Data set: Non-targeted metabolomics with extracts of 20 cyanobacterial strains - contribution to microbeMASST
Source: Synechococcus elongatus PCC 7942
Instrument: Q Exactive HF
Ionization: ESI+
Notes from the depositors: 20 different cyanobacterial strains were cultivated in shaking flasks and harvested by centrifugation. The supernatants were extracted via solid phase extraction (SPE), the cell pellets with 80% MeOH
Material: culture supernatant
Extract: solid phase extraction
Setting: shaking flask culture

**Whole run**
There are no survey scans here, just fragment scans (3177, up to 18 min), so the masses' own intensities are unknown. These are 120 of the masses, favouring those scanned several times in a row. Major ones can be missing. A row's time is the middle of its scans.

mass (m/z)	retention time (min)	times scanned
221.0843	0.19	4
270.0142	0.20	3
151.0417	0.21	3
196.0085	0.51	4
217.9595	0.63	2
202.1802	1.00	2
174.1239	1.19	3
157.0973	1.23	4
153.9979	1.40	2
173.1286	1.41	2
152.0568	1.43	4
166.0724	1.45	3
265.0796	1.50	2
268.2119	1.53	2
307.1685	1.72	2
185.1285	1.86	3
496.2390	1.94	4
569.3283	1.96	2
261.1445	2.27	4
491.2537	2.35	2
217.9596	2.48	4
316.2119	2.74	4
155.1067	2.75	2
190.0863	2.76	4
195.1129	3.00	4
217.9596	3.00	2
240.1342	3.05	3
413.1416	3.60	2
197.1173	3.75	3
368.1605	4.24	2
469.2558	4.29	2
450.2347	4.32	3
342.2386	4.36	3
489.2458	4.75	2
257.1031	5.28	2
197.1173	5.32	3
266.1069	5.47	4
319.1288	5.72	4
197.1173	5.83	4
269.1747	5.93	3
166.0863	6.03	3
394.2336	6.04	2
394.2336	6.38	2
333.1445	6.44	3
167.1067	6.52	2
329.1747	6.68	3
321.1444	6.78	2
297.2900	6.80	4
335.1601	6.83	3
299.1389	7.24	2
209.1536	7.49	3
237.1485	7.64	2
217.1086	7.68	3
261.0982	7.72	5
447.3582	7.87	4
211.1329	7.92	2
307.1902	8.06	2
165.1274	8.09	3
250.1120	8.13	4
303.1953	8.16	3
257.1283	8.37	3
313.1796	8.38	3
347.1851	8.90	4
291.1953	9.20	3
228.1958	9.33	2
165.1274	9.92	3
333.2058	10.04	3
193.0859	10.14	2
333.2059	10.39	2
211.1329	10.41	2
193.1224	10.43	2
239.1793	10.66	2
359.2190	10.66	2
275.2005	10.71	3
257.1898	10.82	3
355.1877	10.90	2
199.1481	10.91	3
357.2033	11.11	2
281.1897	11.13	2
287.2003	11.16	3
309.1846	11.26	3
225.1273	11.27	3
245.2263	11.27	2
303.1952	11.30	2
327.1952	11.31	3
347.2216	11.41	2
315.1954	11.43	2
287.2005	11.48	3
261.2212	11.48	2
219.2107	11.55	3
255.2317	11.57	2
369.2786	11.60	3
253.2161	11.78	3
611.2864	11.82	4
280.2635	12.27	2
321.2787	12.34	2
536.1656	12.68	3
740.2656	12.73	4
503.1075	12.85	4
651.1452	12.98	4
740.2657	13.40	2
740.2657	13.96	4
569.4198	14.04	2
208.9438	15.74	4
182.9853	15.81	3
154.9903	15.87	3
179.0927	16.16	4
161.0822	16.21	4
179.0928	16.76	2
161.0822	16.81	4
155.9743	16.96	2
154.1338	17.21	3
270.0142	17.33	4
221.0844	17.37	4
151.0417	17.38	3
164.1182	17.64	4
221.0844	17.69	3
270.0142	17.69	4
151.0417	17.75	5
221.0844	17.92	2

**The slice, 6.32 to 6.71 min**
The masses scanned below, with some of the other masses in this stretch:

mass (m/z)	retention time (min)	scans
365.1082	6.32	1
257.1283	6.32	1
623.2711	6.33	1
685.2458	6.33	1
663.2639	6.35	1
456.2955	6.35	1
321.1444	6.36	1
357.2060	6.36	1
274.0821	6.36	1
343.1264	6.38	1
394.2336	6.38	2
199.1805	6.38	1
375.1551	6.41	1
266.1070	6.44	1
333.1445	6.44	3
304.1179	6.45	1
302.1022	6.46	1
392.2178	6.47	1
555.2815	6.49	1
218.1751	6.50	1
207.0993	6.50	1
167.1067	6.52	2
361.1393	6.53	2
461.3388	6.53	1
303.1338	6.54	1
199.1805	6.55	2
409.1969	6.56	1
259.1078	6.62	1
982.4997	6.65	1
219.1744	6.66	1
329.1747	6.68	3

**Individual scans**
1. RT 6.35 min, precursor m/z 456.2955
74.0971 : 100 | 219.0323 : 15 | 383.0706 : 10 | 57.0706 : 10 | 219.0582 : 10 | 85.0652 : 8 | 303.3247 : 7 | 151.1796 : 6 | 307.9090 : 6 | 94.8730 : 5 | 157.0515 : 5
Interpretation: Fragments with one fitting formula: 157.0515 C8H5N4+, 85.0652 C5H9O+, 74.0971 C4H12N+. No confident formula. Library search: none.

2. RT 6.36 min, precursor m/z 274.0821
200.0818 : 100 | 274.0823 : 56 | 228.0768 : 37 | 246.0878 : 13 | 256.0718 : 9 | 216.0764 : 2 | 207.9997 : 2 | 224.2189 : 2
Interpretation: C13H12N3O4+; most likely C13H11N3O4 as [M+H]+. No structure assigned.
Assigned peaks:
  m/z 274.0823 C13H12N3O4+ precursor
  m/z 256.0718 C13H10N3O3+
  m/z 246.0878 C12H12N3O3+
  m/z 228.0768 C12H10N3O2+
  m/z 200.0818 C11H10N3O+

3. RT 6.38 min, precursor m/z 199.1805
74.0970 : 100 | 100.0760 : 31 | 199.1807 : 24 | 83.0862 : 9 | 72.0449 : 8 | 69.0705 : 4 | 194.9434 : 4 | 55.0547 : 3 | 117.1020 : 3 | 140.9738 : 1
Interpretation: C11H23N2O+; most likely C11H22N2O as [M+H]+. No structure assigned. Likely class: Organic carbonic acids and derivatives.
Ranked candidates for C11H22N2O [M+H]+:
  0.20 3-cyclohexyl-1,1-diethylurea, CCN(CC)C(=O)NC1CCCCC1
  0.80 something else
Assigned peaks:
  m/z 199.1807 C11H23N2O+ precursor
  m/z 100.0760 C5H10NO+
  m/z 83.0862 C6H11+
  m/z 74.0970 C4H12N+
  m/z 72.0449 C3H6NO+

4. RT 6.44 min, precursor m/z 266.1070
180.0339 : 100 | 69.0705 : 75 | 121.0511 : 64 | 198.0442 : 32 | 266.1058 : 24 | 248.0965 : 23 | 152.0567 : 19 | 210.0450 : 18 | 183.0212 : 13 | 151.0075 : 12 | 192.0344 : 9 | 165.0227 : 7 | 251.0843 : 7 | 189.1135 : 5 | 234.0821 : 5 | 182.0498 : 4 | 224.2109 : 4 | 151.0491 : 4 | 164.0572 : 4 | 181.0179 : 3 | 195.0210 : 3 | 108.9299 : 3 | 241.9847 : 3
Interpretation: C11H16N5OS+; most likely C11H15N5OS as [M+H]+. No structure assigned. Likely class: Imidazopyrimidines.
Ranked candidates for C11H15N5OS [M+H]+:
  0.21 CC(C)=CCNc1nc(S(C)=O)nc2nc[nH]c12 (in silico)
  0.79 something else
Assigned peaks:
  m/z 266.1058 C11H16N5OS+ precursor
  m/z 248.0965 C11H14N5S+
  m/z 234.0821 C10H12N5S+
  m/z 210.0450 C7H8N5OS+
  m/z 198.0442 C6H8N5OS+
  m/z 192.0344 C7H6N5S+
  m/z 189.1135 C10H13N4+
  m/z 183.0212 C5H5N5OS+•
  m/z 182.0498 C6H8N5S+
  m/z 180.0339 C6H6N5S+
  m/z 165.0227 C6H5N4S+
  m/z 152.0567 C5H6N5O+
  m/z 151.0075 C5H3N4S+
  m/z 121.0511 C5H5N4+
  m/z 69.0705 C5H9+

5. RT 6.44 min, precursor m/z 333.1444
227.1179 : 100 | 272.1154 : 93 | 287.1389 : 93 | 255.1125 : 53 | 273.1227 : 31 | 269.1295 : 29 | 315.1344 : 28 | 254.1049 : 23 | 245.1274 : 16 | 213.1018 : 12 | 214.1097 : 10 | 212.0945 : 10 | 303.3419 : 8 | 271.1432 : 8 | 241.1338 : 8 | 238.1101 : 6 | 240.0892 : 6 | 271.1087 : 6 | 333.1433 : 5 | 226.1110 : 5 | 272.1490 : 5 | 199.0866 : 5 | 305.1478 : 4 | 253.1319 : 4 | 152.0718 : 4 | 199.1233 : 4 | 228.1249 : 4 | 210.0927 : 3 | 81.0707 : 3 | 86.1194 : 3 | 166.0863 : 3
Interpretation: C17H21N2O5+; most likely C17H20N2O5 as [M+H]+. No structure assigned.
Assigned peaks:
  m/z 333.1433 C17H21N2O5+ precursor
  m/z 315.1344 C17H19N2O4+
  m/z 287.1389 C16H19N2O3+
  m/z 272.1154 C15H16N2O3+•
  m/z 271.1087 C15H15N2O3+
  m/z 269.1295 C16H17N2O2+
  m/z 255.1125 C15H15N2O2+
  m/z 254.1049 C15H14N2O2+•
  m/z 241.1338 C15H17N2O+
  m/z 227.1179 C14H15N2O+
  m/z 214.1097 C13H14N2O+•
  m/z 213.1018 C13H13N2O+
  m/z 199.0866 C12H11N2O+

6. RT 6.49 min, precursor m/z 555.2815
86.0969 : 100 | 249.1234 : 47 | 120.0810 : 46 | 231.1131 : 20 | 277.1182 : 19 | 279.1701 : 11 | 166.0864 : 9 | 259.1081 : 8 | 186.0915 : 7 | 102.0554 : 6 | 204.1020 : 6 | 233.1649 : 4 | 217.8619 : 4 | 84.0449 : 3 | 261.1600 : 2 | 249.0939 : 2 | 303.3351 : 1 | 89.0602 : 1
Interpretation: Composition C29H39N4O7+; not identified further. Likely class: Polypeptides.
Assigned peaks:
  m/z 279.1701 C15H23N2O3+
  m/z 277.1182 C14H17N2O4+
  m/z 259.1081 C14H15N2O3+
  m/z 249.1234 C13H17N2O3+
  m/z 231.1131 C13H15N2O2+
  m/z 204.1020 C12H14NO2+
  m/z 186.0915 C12H12NO+
  m/z 166.0864 C9H12NO2+
  m/z 120.0810 C8H10N+
  m/z 102.0554 C4H8NO2+
  m/z 86.0969 C5H12N+

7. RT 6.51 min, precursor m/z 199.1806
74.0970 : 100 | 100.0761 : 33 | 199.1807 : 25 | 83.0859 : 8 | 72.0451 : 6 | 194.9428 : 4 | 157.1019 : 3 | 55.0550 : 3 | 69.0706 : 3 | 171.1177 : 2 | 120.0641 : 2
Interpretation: C11H23N2O+; most likely C11H22N2O as [M+H]+. No structure assigned.
Ranked candidates for C11H22N2O [M+H]+:
  0.20 3-cyclohexyl-1,1-diethylurea, CCN(CC)C(=O)NC1CCCCC1
  0.80 something else
Assigned peaks:
  m/z 199.1807 C11H23N2O+ precursor
  m/z 100.0761 C5H10NO+
  m/z 83.0859 C6H11+
  m/z 74.0970 C4H12N+
  m/z 72.0451 C3H6NO+

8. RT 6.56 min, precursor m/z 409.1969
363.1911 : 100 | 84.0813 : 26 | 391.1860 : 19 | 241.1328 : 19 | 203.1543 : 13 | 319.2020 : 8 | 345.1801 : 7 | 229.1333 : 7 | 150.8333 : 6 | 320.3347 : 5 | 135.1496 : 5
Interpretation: C20H29N2O7+; most likely C20H28N2O7 as [M+H]+. No structure assigned.

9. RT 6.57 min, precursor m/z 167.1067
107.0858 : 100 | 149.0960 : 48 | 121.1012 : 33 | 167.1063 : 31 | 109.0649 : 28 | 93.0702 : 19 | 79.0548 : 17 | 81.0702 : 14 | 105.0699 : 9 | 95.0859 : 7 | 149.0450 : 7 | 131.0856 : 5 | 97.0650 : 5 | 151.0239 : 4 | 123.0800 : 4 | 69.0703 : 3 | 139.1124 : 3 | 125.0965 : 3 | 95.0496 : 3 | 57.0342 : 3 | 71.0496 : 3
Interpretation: Composition C10H15O2+; not identified further.
Assigned peaks:
  m/z 167.1063 C10H15O2+ precursor
  m/z 149.0960 C10H13O+
  m/z 131.0856 C10H11+
  m/z 121.1012 C9H13+
  m/z 109.0649 C7H9O+
  m/z 107.0858 C8H11+
  m/z 105.0699 C8H9+
  m/z 97.0650 C6H9O+
  m/z 95.0859 C7H11+
  m/z 93.0702 C7H9+
  m/z 81.0702 C6H9+
  m/z 79.0548 C6H7+

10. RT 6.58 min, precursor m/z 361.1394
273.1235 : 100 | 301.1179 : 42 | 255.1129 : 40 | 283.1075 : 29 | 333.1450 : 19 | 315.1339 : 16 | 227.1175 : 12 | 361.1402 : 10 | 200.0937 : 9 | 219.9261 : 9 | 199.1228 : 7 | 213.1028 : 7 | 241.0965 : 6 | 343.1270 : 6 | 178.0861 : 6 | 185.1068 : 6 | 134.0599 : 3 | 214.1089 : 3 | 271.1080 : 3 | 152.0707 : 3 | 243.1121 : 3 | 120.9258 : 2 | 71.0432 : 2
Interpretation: C18H21N2O6+; most likely C18H20N2O6 as [M+H]+. No structure assigned.
Ranked candidates for C18H20N2O6 [M+H]+:
  0.09 CC1=C(CCC(=O)O)C(=Cc2[nH]c(C=O)c(C)c2CCC(=O)O)NC1=O (in silico)
  0.03 Cc1c(-c2[nH]c(C=O)c(CCC(=O)O)c2C)[nH]c(C=O)c1CCC(=O)O (in silico)
  0.03 Cc1c(C=O)[nH]c(-c2[nH]c(C=O)c(C)c2CCC(=O)O)c1CCC(=O)O (in silico)
  0.85 something else
Assigned peaks:
  m/z 361.1402 C18H21N2O6+ precursor
  m/z 333.1450 C17H21N2O5+
  m/z 315.1339 C17H19N2O4+
  m/z 283.1075 C16H15N2O3+
  m/z 273.1235 C15H17N2O3+
  m/z 255.1129 C15H15N2O2+
  m/z 227.1175 C14H15N2O+
  m/z 213.1028 C13H13N2O+
  m/z 199.1228 C13H15N2+
  m/z 178.0861 C10H12NO2+

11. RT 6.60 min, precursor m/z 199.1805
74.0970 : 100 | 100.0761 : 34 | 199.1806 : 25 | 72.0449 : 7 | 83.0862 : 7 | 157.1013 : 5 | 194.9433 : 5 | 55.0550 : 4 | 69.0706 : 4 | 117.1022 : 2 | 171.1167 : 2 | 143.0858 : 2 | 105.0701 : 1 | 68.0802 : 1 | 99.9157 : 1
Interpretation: C11H23N2O+; most likely C11H22N2O as [M+H]+. No structure assigned. Likely class: Organic carbonic acids and derivatives.
Ranked candidates for C11H22N2O [M+H]+:
  0.20 3-cyclohexyl-1,1-diethylurea, CCN(CC)C(=O)NC1CCCCC1
  0.80 something else
Assigned peaks:
  m/z 199.1806 C11H23N2O+ precursor
  m/z 100.0761 C5H10NO+
  m/z 83.0862 C6H11+
  m/z 74.0970 C4H12N+
  m/z 72.0449 C3H6NO+

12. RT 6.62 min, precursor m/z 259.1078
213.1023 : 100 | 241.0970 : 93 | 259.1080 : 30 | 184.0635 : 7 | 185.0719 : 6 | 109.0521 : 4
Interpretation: C14H15N2O3+; most likely C14H14N2O3 as [M+H]+. No structure assigned.
Assigned peaks:
  m/z 259.1080 C14H15N2O3+ precursor
  m/z 241.0970 C14H13N2O2+
  m/z 213.1023 C13H13N2O+
  m/z 185.0719 C11H9N2O+

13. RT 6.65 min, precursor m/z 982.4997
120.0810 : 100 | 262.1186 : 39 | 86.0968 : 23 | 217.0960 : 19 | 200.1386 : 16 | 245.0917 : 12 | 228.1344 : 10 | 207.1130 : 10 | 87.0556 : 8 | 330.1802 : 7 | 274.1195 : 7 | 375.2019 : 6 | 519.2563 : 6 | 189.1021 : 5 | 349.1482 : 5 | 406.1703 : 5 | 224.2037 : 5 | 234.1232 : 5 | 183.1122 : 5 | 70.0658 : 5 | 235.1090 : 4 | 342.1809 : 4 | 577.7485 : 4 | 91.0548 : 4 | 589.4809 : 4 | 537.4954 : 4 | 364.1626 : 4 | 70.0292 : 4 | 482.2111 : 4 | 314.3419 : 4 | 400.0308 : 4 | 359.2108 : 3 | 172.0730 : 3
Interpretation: Fragments with one fitting formula: 120.0810 C8H10N+, 87.0556 C3H7N2O+, 86.0968 C5H12N+. No confident formula. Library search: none.

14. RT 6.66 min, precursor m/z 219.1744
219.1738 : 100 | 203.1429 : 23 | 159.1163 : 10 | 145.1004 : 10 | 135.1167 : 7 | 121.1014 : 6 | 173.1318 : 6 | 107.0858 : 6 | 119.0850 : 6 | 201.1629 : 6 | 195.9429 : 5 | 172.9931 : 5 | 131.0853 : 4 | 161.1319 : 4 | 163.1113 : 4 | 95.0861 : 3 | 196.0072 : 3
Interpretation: Composition C15H23O+; not identified further.
Assigned peaks:
  m/z 219.1738 C15H23O+ precursor
  m/z 203.1429 C14H19O+
  m/z 163.1113 C11H15O+
  m/z 161.1319 C12H17+
  m/z 159.1163 C12H15+
  m/z 135.1167 C10H15+
  m/z 131.0853 C10H11+
  m/z 121.1014 C9H13+
  m/z 119.0850 C9H11+
  m/z 107.0858 C8H11+
  m/z 95.0861 C7H11+

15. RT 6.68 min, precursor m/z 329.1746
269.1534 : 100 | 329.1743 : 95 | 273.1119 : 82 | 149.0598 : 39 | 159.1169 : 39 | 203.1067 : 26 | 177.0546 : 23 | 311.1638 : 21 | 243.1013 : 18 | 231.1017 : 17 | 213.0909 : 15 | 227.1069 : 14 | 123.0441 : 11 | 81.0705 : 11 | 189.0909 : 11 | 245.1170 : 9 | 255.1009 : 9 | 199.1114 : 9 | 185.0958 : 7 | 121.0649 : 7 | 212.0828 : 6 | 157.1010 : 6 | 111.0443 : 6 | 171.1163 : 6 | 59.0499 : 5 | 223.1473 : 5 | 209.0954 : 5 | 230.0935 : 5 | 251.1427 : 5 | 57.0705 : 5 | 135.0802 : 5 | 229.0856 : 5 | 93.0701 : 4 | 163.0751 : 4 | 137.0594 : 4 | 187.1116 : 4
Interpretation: Composition C20H25O4+; not identified further.
Assigned peaks:
  m/z 329.1743 C20H25O4+ precursor
  m/z 273.1119 C16H17O4+
  m/z 269.1534 C18H21O2+
  m/z 251.1427 C18H19O+
  m/z 245.1170 C15H17O3+
  m/z 243.1013 C15H15O3+
  m/z 231.1017 C14H15O3+
  m/z 229.0856 C14H13O3+
  m/z 227.1069 C15H15O2+
  m/z 213.0909 C14H13O2+
  m/z 203.1067 C13H15O2+
  m/z 199.1114 C14H15O+
  m/z 189.0909 C12H13O2+
  m/z 185.0958 C13H13O+
  m/z 177.0546 C10H9O3+
  m/z 171.1163 C13H15+
  m/z 163.0751 C10H11O2+
  m/z 159.1169 C12H15+
  m/z 157.1010 C12H13+
  m/z 149.0598 C9H9O2+
  m/z 135.0802 C9H11O+
  m/z 123.0441 C7H7O2+
  m/z 121.0649 C8H9O+
  m/z 111.0443 C6H7O2+
  m/z 93.0701 C7H9+
  m/z 81.0705 C6H9+
  m/z 59.0499 C3H7O+
  m/z 57.0705 C4H9+

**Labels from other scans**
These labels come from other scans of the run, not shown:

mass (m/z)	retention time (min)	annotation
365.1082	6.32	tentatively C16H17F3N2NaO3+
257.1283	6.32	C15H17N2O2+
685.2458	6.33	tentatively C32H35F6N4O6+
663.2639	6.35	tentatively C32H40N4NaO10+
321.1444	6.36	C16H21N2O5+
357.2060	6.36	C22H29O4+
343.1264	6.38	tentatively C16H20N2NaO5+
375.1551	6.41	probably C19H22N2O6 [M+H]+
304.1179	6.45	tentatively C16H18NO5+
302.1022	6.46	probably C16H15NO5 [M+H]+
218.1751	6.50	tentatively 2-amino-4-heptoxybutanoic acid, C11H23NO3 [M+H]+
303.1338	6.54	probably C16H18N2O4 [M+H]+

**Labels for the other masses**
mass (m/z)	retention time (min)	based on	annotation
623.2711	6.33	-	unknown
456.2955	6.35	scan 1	unknown
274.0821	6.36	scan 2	probably C13H11N3O4 [M+H]+
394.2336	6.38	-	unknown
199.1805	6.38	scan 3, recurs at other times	probably C11H22N2O [M+H]+ (perhaps background, or a peak's tail)
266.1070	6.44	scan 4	probably C11H15N5OS [M+H]+
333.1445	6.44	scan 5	probably C17H20N2O5 [M+H]+
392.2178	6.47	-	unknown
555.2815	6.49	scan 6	C29H39N4O7+
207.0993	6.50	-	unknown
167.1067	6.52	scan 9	C10H15O2+
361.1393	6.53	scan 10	probably C18H20N2O6 [M+H]+
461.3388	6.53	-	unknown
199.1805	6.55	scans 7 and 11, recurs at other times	probably C11H22N2O [M+H]+ (perhaps background, or a peak's tail)
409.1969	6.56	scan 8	probably C20H28N2O7 [M+H]+
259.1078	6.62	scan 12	probably C14H14N2O3 [M+H]+
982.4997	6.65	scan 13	unknown
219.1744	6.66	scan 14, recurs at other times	C15H23O+ (perhaps background, or a peak's tail)
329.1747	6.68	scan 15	C20H25O4+